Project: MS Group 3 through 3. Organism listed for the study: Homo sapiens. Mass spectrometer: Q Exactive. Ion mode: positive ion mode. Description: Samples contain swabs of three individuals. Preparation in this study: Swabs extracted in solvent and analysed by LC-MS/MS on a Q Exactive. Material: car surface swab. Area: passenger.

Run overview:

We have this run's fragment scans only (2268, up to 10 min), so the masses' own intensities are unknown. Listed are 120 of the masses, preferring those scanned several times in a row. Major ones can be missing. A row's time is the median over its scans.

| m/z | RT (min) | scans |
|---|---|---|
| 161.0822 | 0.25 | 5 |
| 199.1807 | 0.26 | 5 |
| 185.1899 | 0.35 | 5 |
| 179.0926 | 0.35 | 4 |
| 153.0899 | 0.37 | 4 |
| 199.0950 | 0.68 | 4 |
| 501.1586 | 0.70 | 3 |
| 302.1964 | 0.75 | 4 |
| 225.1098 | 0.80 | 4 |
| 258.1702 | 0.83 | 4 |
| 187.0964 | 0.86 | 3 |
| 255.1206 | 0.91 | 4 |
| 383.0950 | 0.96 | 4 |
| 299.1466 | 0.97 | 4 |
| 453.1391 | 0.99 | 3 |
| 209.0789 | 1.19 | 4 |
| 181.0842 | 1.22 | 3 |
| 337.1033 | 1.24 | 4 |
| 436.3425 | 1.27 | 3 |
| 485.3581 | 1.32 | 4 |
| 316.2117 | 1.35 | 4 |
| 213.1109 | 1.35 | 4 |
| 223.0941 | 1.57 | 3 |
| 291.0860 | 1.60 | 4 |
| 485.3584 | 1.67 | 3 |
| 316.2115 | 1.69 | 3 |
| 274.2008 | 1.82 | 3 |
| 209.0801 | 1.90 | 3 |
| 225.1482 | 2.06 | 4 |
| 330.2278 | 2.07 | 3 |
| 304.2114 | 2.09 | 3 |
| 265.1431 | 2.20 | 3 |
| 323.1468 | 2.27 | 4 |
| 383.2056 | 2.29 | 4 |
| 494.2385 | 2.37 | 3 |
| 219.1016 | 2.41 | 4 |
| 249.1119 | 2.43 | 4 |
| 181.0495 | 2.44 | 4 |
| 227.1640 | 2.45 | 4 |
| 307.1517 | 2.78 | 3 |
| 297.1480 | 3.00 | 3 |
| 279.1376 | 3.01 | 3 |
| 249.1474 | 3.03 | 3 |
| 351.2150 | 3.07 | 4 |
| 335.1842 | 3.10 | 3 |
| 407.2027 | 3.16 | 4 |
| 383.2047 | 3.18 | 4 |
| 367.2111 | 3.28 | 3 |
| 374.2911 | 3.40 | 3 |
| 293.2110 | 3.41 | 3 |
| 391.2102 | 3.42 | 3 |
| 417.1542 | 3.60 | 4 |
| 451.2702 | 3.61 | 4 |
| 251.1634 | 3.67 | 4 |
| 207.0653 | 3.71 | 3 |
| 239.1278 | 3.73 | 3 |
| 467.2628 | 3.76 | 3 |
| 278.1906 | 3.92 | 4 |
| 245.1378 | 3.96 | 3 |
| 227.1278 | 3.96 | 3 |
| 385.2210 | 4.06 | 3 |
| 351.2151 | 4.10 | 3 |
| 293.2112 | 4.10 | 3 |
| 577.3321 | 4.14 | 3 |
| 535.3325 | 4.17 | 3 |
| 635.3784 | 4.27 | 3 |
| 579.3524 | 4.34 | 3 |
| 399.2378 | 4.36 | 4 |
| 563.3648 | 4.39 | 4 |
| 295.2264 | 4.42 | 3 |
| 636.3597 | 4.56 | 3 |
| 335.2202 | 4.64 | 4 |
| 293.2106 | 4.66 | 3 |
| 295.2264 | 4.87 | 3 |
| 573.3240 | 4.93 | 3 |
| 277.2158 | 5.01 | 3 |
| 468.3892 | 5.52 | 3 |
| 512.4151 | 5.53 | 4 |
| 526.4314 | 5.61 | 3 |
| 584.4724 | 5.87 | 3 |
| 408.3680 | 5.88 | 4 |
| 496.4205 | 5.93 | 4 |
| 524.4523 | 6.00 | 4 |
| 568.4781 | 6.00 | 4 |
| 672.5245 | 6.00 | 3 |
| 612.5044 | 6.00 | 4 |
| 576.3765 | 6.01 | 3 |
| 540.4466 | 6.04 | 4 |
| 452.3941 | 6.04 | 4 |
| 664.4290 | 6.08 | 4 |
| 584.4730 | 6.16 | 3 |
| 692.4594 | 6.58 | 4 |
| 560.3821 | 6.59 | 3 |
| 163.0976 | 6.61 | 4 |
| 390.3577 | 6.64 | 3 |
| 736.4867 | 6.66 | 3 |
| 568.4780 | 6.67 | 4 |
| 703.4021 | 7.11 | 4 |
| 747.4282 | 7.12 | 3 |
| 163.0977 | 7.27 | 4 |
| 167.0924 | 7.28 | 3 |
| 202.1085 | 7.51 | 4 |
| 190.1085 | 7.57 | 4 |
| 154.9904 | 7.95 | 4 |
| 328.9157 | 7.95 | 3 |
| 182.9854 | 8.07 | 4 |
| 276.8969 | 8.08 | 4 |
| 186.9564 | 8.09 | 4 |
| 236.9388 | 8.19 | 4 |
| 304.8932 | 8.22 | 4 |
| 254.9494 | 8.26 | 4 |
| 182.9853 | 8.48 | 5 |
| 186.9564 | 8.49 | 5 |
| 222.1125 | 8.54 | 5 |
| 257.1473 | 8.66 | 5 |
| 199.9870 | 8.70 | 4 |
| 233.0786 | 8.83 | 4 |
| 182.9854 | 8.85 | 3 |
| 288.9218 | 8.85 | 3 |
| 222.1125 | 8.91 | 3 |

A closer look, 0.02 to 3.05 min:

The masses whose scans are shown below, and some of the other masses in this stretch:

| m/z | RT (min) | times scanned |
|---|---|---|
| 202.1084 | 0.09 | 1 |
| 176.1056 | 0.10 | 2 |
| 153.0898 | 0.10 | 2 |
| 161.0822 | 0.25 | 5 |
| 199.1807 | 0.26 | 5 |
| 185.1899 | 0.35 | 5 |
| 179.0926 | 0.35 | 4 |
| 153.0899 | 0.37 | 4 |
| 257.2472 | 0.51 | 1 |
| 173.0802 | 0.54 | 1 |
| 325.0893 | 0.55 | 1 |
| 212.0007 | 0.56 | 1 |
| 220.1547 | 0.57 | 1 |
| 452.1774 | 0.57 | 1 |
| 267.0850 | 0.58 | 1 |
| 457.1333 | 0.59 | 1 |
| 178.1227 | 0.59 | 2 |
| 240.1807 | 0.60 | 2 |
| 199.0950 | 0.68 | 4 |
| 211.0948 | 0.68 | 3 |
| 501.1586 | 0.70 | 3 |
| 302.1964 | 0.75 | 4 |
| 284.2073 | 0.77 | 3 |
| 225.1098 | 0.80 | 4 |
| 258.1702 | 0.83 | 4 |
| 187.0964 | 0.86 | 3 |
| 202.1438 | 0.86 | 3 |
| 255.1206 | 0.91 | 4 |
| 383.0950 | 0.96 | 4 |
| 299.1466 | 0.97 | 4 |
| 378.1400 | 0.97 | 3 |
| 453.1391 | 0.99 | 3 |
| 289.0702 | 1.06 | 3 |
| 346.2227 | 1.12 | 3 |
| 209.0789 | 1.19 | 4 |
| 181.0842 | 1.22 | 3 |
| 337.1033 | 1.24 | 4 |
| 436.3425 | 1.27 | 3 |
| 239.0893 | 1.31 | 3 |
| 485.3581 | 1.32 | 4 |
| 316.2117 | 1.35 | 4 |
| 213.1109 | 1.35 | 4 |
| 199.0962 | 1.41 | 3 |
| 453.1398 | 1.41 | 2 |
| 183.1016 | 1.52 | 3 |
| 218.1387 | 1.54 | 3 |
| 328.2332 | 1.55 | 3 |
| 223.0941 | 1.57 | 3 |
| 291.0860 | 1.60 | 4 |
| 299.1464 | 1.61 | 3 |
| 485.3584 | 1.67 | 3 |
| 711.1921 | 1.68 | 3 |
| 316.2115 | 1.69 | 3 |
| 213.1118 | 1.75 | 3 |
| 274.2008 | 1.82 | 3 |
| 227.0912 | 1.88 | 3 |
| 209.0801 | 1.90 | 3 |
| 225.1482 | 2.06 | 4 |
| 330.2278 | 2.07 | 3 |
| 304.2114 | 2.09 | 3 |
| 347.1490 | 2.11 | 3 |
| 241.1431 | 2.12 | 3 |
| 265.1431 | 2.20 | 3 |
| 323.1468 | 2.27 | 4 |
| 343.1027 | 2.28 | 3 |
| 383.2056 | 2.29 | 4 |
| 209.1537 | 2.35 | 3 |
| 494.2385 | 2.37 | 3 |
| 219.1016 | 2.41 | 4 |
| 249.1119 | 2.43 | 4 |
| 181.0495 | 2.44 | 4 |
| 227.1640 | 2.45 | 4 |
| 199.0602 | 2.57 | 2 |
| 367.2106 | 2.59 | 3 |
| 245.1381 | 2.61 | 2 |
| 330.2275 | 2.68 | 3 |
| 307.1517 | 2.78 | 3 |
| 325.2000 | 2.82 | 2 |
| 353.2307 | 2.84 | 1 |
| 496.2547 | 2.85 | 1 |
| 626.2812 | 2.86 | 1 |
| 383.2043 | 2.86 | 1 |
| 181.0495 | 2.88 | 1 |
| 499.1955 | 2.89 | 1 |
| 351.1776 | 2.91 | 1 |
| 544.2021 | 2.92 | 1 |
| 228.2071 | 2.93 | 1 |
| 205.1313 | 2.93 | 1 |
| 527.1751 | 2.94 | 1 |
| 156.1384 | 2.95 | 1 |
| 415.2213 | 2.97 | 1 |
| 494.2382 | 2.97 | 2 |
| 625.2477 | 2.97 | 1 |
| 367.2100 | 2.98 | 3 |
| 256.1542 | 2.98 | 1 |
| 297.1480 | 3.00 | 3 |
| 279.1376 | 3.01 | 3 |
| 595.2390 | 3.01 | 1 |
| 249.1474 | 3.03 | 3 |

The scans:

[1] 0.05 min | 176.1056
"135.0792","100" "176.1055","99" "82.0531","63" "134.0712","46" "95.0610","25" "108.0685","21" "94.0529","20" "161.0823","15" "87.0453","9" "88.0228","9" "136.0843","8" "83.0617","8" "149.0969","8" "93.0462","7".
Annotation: Ion formula probably C9H15NNaO+. This ion alone may not settle the call.

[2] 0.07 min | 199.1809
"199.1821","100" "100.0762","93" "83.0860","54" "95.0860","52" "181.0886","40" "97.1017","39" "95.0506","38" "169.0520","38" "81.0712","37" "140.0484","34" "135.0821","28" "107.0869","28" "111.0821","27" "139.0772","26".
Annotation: Ion formula probably C11H23N2O+. This spectrum alone may not be enough to confirm it.

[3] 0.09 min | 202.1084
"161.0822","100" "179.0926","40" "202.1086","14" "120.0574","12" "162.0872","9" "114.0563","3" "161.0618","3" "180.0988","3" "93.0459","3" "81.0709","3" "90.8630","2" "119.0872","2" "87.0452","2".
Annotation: Composition C10H12N5+; not identified further. A better scan would help confirm this.
Peak formulas, by exact mass: 202.1086 C10H12N5+ precursor; 161.0822 C8H9N4+ (C2H3N lost)

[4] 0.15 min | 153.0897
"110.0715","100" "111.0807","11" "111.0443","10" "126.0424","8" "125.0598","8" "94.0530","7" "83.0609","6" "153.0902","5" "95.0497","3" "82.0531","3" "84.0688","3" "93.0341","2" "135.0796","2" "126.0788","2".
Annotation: Likely formula C9H12O2 ([M+H]+, ion C9H13O2+).

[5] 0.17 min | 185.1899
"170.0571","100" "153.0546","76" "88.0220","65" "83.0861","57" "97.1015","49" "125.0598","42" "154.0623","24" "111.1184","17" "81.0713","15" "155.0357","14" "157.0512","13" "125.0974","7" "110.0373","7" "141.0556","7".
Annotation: Likely formula C12H24O ([M+H]+, ion C12H25O+). Some main peaks are unassigned, so the spectrum may be mixed.

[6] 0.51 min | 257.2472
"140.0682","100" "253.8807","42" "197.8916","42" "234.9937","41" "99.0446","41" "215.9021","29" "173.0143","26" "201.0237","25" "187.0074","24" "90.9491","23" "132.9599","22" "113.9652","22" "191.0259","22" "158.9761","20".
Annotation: Ion formula probably C16H33O2+. Some main peaks are unassigned, so the spectrum may be mixed.

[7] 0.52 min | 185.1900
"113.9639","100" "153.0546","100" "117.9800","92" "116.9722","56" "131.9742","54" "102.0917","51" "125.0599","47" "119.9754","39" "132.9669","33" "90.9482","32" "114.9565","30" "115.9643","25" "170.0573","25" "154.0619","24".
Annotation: Ion formula probably C12H25O+. A better scan would help confirm this. Some main peaks are unassigned, so the spectrum may be mixed.

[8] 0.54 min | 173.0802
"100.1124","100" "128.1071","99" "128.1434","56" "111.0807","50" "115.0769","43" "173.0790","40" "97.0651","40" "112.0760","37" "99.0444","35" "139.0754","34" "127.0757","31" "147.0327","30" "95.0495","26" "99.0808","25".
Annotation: Ion formula probably C8H13O4+. A better scan would help confirm this. Some main peaks are unassigned, so the spectrum may be mixed.

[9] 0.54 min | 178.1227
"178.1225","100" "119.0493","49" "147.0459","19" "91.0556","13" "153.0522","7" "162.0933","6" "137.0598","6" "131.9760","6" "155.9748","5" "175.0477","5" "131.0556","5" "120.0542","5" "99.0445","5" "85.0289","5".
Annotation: Composition C11H16NO+; not identified further.

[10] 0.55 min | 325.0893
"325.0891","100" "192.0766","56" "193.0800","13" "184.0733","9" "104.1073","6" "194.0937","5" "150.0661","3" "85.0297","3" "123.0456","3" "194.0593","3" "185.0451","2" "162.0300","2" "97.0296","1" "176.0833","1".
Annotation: Ion formula probably C13H18NaO8+.

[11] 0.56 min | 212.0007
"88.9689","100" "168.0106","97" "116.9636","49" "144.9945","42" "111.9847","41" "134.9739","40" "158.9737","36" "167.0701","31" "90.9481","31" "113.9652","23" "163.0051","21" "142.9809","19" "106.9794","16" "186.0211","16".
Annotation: Reads as iron adduct ion (FeC7H10NO3+).

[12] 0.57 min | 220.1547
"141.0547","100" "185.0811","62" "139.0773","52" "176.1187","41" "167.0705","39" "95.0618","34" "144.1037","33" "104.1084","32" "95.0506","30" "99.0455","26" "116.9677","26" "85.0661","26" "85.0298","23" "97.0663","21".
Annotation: Ion formula probably C10H22NO4+. This ion alone may not settle the call. Some main peaks are unassigned, so the spectrum may be mixed.

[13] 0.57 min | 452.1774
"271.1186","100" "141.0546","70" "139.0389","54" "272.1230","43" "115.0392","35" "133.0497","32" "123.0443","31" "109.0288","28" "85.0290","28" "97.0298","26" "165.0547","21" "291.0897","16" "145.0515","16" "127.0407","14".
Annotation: [M+NH4]+ of C18H26O12; a weak lead is COc1cc(OC2OC(COC3OCC(O)(CO)C3O)C(O)C(O)C2O)ccc1O or something close to it.
Peak formulas, by exact mass: 271.1186 C13H19O6+; 165.0547 C9H9O3+; 141.0546 C7H9O3+; 139.0389 C7H7O3+; 133.0497 C5H9O4+; 123.0443 C7H7O2+; 115.0392 C5H7O3+; 109.0288 C6H5O2+; 85.0290 C4H5O2+

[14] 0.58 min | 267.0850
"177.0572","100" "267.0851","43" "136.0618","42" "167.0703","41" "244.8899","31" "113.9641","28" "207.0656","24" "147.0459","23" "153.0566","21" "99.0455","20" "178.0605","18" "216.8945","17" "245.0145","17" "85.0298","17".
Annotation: Ion formula probably C11H16NaO6+. This ion alone may not settle the call. Some main peaks are unassigned, so the spectrum may be mixed.

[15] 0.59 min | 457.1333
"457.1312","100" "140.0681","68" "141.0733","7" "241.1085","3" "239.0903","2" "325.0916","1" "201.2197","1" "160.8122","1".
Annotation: Elutes with scan 13, and the two masses fit one molecule, C18H26O12, as [M+NH4]+ there and [M+Na]+ here. That would make the ion C18H26NaO12+.

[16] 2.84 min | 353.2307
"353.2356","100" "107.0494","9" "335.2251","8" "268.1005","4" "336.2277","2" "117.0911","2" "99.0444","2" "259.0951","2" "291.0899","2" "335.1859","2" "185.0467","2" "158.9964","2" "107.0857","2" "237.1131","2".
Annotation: Low-mass fragments fit 107.0857 C8H11+, 107.0494 C7H7O+, 99.0444 C5H7O2+. No confident formula. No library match.

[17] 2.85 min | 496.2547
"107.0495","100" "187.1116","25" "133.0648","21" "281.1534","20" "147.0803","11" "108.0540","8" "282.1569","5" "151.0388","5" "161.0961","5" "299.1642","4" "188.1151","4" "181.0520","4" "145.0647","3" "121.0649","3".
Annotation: [M+NH4]+ of C25H34O9; a weak lead is OCC1OC(OC(CCc2ccc(O)cc2)CC(O)CCc2ccc(O)cc2)C(O)C(O)C1O or something close to it.
Peak formulas, by exact mass: 187.1116 C13H15O+; 161.0961 C11H13O+; 151.0388 C8H7O3+; 147.0803 C10H11O+; 133.0648 C9H9O+; 107.0495 C7H7O+

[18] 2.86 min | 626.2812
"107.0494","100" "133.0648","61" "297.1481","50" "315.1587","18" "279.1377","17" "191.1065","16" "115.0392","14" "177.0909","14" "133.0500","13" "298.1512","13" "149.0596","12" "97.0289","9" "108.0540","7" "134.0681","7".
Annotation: Likely formula C30H40O13 ([M+NH4]+, ion C30H44NO13+).
Peak formulas, by exact mass: 315.1587 C19H23O4+; 297.1481 C19H21O3+; 279.1377 C19H19O2+; 191.1065 C12H15O2+; 177.0909 C11H13O2+; 149.0596 C9H9O2+; 133.0648 C9H9O+; 133.0500 C5H9O4+; 115.0392 C5H7O3+; 107.0494 C7H7O+; 97.0289 C5H5O2+
Chance of each structure for C30H40O13 [M+NH4]+: 0.05 O=C(CCc1ccc(O)cc1)CC(CCc1ccc(O)cc1)OC1OC(CO)C(O)C(O)C1OC1OCC(O)(CO)C1O; 0.04 O=C(CCc1ccc(O)cc1)CC(CCc1ccc(O)cc1)OC1OC(COC2OC(CO)C(O)C2O)C(O)C(O)C1O; 0.04 O=C(CCc1ccc(O)cc1)CC(CCc1ccc(O)cc1)OC1OC(COC2OCC(O)(CO)C2O)C(O)C(O)C1O; 0.03 O=C(CCc1ccc(O)cc1)CC(CCc1ccc(O)cc1)OC1OCC(O)C(OC2OC(CO)C(O)C(O)C2O)C1O; 0.84 other

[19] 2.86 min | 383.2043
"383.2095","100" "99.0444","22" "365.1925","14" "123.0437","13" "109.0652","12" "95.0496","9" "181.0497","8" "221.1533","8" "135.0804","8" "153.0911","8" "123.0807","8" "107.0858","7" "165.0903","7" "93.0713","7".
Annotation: Ion formula probably C20H31O7+. A better scan would help confirm this.
Peak formulas, by exact mass: 383.2095 C20H31O7+ precursor; 221.1533 C14H21O2+; 181.0497 C9H9O4+; 165.0903 C10H13O2+; 153.0911 C9H13O2+; 123.0437 C7H7O2+; 109.0652 C7H9O+; 107.0858 C8H11+; 99.0444 C5H7O2+; 95.0496 C6H7O+

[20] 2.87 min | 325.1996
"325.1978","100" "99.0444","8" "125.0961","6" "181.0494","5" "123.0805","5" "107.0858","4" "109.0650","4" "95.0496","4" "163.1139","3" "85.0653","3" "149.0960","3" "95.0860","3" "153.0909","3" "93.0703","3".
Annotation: Low-mass fragments fit 109.0650 C7H9O+, 107.0858 C8H11+, 99.0444 C5H7O2+, 95.0860 C7H11+, 95.0496 C6H7O+, 93.0703 C7H9+, 85.0653 C5H9O+. Tentative formulas, best first: C18H29O5+ 0.37. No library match.

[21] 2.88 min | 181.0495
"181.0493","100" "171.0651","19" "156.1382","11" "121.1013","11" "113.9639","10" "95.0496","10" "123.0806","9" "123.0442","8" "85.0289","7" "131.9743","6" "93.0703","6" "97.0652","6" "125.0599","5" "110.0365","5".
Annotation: Composition C9H9O4+; not identified further.

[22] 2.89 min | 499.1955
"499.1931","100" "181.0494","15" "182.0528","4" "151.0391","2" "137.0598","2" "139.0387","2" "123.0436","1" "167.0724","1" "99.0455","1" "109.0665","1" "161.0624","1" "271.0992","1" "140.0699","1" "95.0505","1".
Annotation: [M+Na]+ of C25H32O9; a weak lead is O=C(CCc1ccc(O)cc1)CC(CCc1ccc(O)cc1)OC1OC(CO)C(O)C(O)C1O or something close to it. This ion alone may not settle the call.
Peak formulas, by exact mass: 499.1931 C25H32NaO9+ precursor; 181.0494 C9H9O4+; 151.0391 C8H7O3+; 139.0387 C7H7O3+; 137.0598 C8H9O2+; 123.0436 C7H7O2+

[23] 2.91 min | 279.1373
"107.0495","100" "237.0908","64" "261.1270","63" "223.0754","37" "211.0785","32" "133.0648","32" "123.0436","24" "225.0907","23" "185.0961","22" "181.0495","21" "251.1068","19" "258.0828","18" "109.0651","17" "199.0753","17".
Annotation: Losses from the precursor: H2O to 261.1270, C2H4 to 251.1068, C3H6 to 237.0908, C4H8 to 223.0754. Tentative formulas, best first: C19H19O2+ 0.86; C11H23N2O4S+ 0.14. Under C19H19O2+: fragments: 261.1270 C19H17O+, 251.1068 C17H15O2+, 237.0908 C16H13O2+, 225.0907 C15H13O2+, 223.0754 C15H11O2+, 199.0753 C13H11O2+, 185.0961 C13H13O+, 133.0648 C9H9O+, 123.0436 C7H7O2+, 109.0651 C7H9O+, 107.0495 C7H7O+. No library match.

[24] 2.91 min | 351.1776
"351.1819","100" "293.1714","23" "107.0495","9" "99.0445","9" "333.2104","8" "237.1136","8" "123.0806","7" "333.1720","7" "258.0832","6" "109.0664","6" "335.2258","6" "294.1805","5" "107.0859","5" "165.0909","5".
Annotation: Low-mass fragments fit 107.0859 C8H11+, 107.0495 C7H7O+, 99.0445 C5H7O2+. No confident formula. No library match.

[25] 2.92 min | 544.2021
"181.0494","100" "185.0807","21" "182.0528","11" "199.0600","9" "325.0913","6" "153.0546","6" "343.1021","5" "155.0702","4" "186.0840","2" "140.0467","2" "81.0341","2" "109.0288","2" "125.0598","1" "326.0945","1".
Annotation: [M+NH4]+ of C24H30O13; a weak lead is COc1cc(C(=O)OCC2OC(Oc3cc(OC)c(OC)c(OC)c3)C(O)C(O)C2O)cc(OC)c1O or something close to it.
Peak formulas, by exact mass: 343.1021 C15H19O9+; 325.0913 C15H17O8+; 199.0600 C9H11O5+; 185.0807 C9H13O4+; 181.0494 C9H9O4+; 153.0546 C8H9O3+
Chance of each structure for C24H30O13 [M+NH4]+: 0.38 COc1cc(C(=O)OCC2OC(Oc3cc(OC)c(OC)c(OC)c3)C(O)C(O)C2O)cc(OC)c1O; 0.62 other

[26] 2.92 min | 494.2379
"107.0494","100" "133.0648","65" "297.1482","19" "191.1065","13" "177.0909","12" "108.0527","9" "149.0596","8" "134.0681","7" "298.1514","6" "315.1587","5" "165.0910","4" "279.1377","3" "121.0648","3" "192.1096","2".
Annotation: Comes out with scan 22, and the two masses fit one molecule, C25H32O9, as [M+Na]+ there and [M+NH4]+ here. Without that clue: C25H32O9, seen as [M+NH4]+. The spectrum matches 1,7-bis(4-hydroxyphenyl)-5-[(2R,3R,4S,5S,6R)-3,4,5-trihydroxy-6-(hydroxymethyl)oxan-2-yl]oxyheptan-3-one, O=C(CCc1ccc(O)cc1)CC(CCc1ccc(O)cc1)OC1OC(CO)C(O)C(O)C1O (MSI level 2). Regioisomers cannot be ruled out by MS2.
Peak formulas, by exact mass: 315.1587 C19H23O4+; 297.1482 C19H21O3+; 191.1065 C12H15O2+; 177.0909 C11H13O2+; 165.0910 C10H13O2+; 149.0596 C9H9O2+; 133.0648 C9H9O+; 121.0648 C8H9O+; 107.0494 C7H7O+

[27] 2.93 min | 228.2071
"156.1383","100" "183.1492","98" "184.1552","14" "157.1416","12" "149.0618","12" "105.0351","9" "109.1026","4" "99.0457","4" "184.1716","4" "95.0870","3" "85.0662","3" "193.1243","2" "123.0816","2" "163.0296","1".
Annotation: Ion formula probably C12H26N3O+. This spectrum alone may not be enough to confirm it.
Peak formulas, by exact mass: 183.1492 C10H19N2O+ (C2H7N lost); 156.1383 C9H18NO+ (C3H8N2 lost)

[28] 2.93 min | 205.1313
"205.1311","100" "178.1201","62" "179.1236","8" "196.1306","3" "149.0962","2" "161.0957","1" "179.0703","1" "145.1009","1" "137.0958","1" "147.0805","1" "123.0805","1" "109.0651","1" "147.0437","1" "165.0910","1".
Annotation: Ion formula probably C10H18N2NaO+.
Peak formulas, by exact mass: 205.1311 C10H18N2NaO+ precursor; 178.1201 C9H17NNaO+ (HCN lost)

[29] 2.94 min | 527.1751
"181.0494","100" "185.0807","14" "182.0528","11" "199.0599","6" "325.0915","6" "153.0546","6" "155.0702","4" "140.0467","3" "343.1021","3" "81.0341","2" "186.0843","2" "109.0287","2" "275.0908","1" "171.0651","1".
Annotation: Appears at about the same time as scan 25, and together they fit one molecule, C24H30O13, as [M+NH4]+ there and [M+H]+ here. [M+H]+ of C24H30O13; a weak lead is COc1cc(C(=O)OCC2OC(Oc3cc(OC)c(OC)c(OC)c3)C(O)C(O)C2O)cc(OC)c1O or something close to it.
Peak formulas, by exact mass: 325.0915 C15H17O8+; 199.0599 C9H11O5+; 185.0807 C9H13O4+; 181.0494 C9H9O4+; 155.0702 C8H11O3+; 153.0546 C8H9O3+
Chance of each structure for C24H30O13 [M+H]+: 0.12 COc1cc(C(=O)OCC2OC(Oc3cc(OC)c(OC)c(OC)c3)C(O)C(O)C2O)cc(OC)c1O; 0.04 COc1cc(OC)c(OC2OC(COC(=O)c3cc(OC)c(O)c(OC)c3)C(O)C(O)C2O)c(OC)c1 (in silico); 0.84 other

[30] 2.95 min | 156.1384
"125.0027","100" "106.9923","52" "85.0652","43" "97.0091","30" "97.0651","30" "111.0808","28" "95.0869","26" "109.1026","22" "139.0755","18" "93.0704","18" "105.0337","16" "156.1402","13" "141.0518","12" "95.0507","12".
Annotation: Composition C9H18NO+; not identified further. Some main peaks are unassigned, so the spectrum may be mixed.

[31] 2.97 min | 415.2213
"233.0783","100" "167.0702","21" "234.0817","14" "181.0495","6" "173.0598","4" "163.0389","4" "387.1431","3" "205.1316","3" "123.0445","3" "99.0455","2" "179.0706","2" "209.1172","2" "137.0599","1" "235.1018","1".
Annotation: No confident formula. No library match.

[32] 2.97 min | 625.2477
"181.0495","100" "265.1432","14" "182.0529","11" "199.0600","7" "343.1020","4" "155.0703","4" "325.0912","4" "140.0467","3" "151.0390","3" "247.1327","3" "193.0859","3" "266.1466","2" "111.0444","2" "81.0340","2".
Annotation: [M+H]+ of C30H40O14; a weak lead is COc1cc(C(=O)OCC2OC(OC3CC4(C)COC(C)(C3)C4(O)C=CC(C)=CC(=O)O)C(O)C(O)C2O)cc(OC)c1O or something close to it.
Peak formulas, by exact mass: 343.1020 C15H19O9+; 265.1432 C15H21O4+; 199.0600 C9H11O5+; 181.0495 C9H9O4+; 155.0703 C8H11O3+

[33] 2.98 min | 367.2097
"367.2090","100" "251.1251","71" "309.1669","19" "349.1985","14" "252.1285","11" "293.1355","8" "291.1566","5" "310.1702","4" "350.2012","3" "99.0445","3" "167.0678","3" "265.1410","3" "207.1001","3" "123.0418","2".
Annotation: Reads as magnesium adduct ion (MgC16H36O5Cl+).

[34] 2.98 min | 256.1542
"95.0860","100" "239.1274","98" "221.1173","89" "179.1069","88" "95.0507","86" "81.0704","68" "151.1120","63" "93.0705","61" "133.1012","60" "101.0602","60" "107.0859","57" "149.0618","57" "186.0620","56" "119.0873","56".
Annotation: Likely formula C13H18O4 ([M+NH4]+, ion C13H22NO4+).
Peak formulas, by exact mass: 239.1274 C13H19O4+ (NH3 lost); 221.1173 C13H17O3+ (H2O + NH3 lost); 179.1069 C11H15O2+ (C2H7NO2 lost); 151.1120 C10H15O+; 133.1012 C10H13+; 107.0859 C8H11+; 101.0602 C5H9O2+; 95.0860 C7H11+; 93.0705 C7H9+; 81.0704 C6H9+
Chance of each structure for C13H18O4 [M+NH4]+: 0.07 CC12C=CC3(OO1)C(C)(C)CCC(=O)C3(C)O2; 0.04 CC(=O)C(C)=CC=CC1(C)OC(=O)C(C)C1O (in silico); 0.89 other

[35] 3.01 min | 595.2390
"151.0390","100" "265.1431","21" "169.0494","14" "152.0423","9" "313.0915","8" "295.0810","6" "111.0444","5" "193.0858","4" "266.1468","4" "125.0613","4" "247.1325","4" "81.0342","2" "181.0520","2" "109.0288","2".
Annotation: Ion formula probably C29H39O13+.
Peak formulas, by exact mass: 313.0915 C14H17O8+; 295.0810 C14H15O7+; 265.1431 C15H21O4+; 193.0858 C11H13O3+; 169.0494 C8H9O4+; 151.0390 C8H7O3+; 111.0444 C6H7O2+

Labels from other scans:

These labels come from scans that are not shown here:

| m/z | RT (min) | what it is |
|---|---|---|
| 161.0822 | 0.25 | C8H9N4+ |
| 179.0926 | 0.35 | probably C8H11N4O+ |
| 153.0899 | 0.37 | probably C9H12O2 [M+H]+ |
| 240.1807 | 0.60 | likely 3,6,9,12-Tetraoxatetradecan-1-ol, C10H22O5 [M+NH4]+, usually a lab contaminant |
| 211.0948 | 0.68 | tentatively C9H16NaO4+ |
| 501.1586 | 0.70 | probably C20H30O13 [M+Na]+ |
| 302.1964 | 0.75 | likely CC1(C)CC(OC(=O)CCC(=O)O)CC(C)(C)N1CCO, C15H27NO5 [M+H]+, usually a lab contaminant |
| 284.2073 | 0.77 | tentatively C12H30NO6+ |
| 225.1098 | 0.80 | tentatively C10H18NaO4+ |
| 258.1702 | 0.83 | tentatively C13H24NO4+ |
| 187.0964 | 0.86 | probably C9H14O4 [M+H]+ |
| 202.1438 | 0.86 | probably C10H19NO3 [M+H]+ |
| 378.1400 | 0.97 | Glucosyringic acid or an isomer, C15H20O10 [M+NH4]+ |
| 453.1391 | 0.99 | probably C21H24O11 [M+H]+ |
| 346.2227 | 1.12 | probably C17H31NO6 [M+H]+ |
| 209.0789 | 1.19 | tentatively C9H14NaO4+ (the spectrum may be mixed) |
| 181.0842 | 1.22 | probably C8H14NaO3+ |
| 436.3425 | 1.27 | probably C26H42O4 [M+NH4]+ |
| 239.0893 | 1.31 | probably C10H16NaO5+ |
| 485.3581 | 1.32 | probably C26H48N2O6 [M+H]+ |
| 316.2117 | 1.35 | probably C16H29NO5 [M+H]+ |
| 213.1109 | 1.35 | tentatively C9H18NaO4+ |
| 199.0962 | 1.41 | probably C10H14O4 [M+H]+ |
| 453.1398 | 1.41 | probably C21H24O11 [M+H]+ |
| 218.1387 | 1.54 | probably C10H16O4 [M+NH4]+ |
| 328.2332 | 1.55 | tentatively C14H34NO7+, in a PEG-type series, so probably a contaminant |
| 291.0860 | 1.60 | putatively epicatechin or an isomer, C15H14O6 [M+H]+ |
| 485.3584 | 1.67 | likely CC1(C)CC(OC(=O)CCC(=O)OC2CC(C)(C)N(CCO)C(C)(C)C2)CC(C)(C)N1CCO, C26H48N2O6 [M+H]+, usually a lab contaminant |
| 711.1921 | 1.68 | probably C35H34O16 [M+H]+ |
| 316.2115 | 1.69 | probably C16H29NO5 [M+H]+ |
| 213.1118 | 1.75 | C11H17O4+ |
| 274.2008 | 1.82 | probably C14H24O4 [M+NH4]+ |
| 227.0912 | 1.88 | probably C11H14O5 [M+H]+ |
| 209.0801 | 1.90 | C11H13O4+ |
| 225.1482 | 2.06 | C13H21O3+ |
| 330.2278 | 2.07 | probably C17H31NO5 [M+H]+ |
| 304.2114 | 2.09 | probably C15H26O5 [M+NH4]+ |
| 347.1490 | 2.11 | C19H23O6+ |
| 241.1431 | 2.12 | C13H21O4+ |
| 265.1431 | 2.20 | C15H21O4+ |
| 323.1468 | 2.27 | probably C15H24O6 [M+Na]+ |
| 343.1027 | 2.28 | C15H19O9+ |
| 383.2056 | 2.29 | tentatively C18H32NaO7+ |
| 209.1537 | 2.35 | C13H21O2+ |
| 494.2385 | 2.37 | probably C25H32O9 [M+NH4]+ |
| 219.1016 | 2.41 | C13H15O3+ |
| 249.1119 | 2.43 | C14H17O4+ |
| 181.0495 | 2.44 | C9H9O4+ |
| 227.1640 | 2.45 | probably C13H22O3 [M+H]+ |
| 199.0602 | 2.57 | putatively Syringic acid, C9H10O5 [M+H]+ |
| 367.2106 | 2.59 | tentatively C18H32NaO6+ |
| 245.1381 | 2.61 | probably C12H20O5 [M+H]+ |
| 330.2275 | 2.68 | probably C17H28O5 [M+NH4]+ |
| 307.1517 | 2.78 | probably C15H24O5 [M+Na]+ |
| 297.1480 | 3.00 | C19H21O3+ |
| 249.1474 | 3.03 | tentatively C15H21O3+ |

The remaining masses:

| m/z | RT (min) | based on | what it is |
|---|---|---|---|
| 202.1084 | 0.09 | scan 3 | probably C10H12N5+ |
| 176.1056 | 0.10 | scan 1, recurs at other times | tentatively C9H15NNaO+ (perhaps background, or a peak's tail) |
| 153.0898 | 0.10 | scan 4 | probably C9H12O2 [M+H]+ |
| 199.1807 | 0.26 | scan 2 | tentatively C11H23N2O+ |
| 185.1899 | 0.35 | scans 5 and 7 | probably C12H24O [M+H]+ (the spectrum may be mixed) |
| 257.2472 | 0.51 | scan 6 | tentatively C16H33O2+ (the spectrum may be mixed) |
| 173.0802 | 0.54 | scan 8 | tentatively C8H13O4+ (the spectrum may be mixed) |
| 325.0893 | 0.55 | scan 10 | tentatively C13H18NaO8+ |
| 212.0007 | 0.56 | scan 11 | probably an iron adduct ion |
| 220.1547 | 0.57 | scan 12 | tentatively C10H22NO4+ (the spectrum may be mixed) |
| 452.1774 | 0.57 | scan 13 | tentatively COc1cc(OC2OC(COC3OCC(O)(CO)C3O)C(O)C(O)C2O)ccc1O or an isomer, C18H26O12 [M+NH4]+ |
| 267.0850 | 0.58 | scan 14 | tentatively C11H16NaO6+ (the spectrum may be mixed) |
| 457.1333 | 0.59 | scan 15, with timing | probably [M+Na]+ of the molecule that gives 452.1774 (C18H26O12) |
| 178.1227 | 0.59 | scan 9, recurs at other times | probably C11H16NO+ (perhaps background, or a peak's tail) |
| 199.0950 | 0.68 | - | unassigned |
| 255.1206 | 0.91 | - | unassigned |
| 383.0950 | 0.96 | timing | probably [M+Na]+ of the molecule that gives 378.1400 (Glucosyringic acid or an isomer) |
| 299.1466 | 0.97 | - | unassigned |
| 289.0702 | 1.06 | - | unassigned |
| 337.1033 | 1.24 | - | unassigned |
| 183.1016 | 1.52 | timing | probably [M+H-H2O]+ of the molecule that gives 218.1387 (C10H16O4) |
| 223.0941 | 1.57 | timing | probably [M+Na]+ of the molecule that gives 218.1387 (C10H16O4) |
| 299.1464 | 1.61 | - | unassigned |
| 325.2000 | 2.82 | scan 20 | unassigned |
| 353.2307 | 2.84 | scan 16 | unassigned |
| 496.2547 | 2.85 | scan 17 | tentatively OCC1OC(OC(CCc2ccc(O)cc2)CC(O)CCc2ccc(O)cc2)C(O)C(O)C1O or an isomer, C25H34O9 [M+NH4]+ |
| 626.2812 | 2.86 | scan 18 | probably C30H40O13 [M+NH4]+ |
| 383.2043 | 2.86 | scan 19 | tentatively C20H31O7+ |
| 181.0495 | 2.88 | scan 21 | probably C9H9O4+ |
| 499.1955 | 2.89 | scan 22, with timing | tentatively O=C(CCc1ccc(O)cc1)CC(CCc1ccc(O)cc1)OC1OC(CO)C(O)C(O)C1O or an isomer, C25H32O9 [M+Na]+, though it may just be [M+Na]+ of the molecule that gives 494.2382 (C25H32O9) |
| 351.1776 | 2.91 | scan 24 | unassigned |
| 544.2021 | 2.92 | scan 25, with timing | probably [M+NH4]+ of the molecule that gives 527.1751 (C24H30O13) |
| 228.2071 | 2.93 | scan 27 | tentatively C12H26N3O+ |
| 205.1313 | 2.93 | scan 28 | tentatively C10H18N2NaO+ |
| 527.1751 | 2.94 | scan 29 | tentatively COc1cc(C(=O)OCC2OC(Oc3cc(OC)c(OC)c(OC)c3)C(O)C(O)C2O)cc(OC)c1O or an isomer, C24H30O13 [M+H]+ |
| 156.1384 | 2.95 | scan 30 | probably C9H18NO+ (the spectrum may be mixed) |
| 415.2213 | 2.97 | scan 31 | unassigned |
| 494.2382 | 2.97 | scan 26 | putatively 1,7-bis(4-hydroxyphenyl)-5-[(2R,3R,4S,5S,6R)-3,4,5-trihydroxy-6-(hydroxymethyl)oxan-2-yl]oxyheptan-3-one or an isomer, C25H32O9 [M+NH4]+ |
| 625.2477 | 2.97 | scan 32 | tentatively COc1cc(C(=O)OCC2OC(OC3CC4(C)COC(C)(C3)C4(O)C=CC(C)=CC(=O)O)C(O)C(O)C2O)cc(OC)c1O or an isomer, C30H40O14 [M+H]+ |
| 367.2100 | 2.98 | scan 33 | probably a magnesium adduct ion |
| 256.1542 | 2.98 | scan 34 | probably C13H18O4 [M+NH4]+ |
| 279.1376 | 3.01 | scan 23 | unassigned |
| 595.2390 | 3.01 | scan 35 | tentatively C29H39O13+ |

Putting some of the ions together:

- At 0.57 min, 2 masses probably come from one molecule, tentatively COc1cc(OC2OC(COC3OCC(O)(CO)C3O)C(O)C(O)C2O)ccc1O or an isomer (C18H26O12): 452.1774 [M+NH4]+ and 457.1333 [M+Na]+.
- At 0.97 min, 2 masses probably come from one molecule, Glucosyringic acid or an isomer (C15H20O10): 378.1400 [M+NH4]+ and 383.0950 [M+Na]+.
- At 1.54 min, 3 masses probably come from one molecule, C10H16O4: 218.1387 [M+NH4]+, 223.0941 [M+Na]+ and 183.1016 [M+H-H2O]+.
- At 2.94 min, 2 masses probably come from one molecule, tentatively COc1cc(C(=O)OCC2OC(Oc3cc(OC)c(OC)c(OC)c3)C(O)C(O)C2O)cc(OC)c1O or an isomer (C24H30O13): 527.1751 [M+H]+ and 544.2021 [M+NH4]+.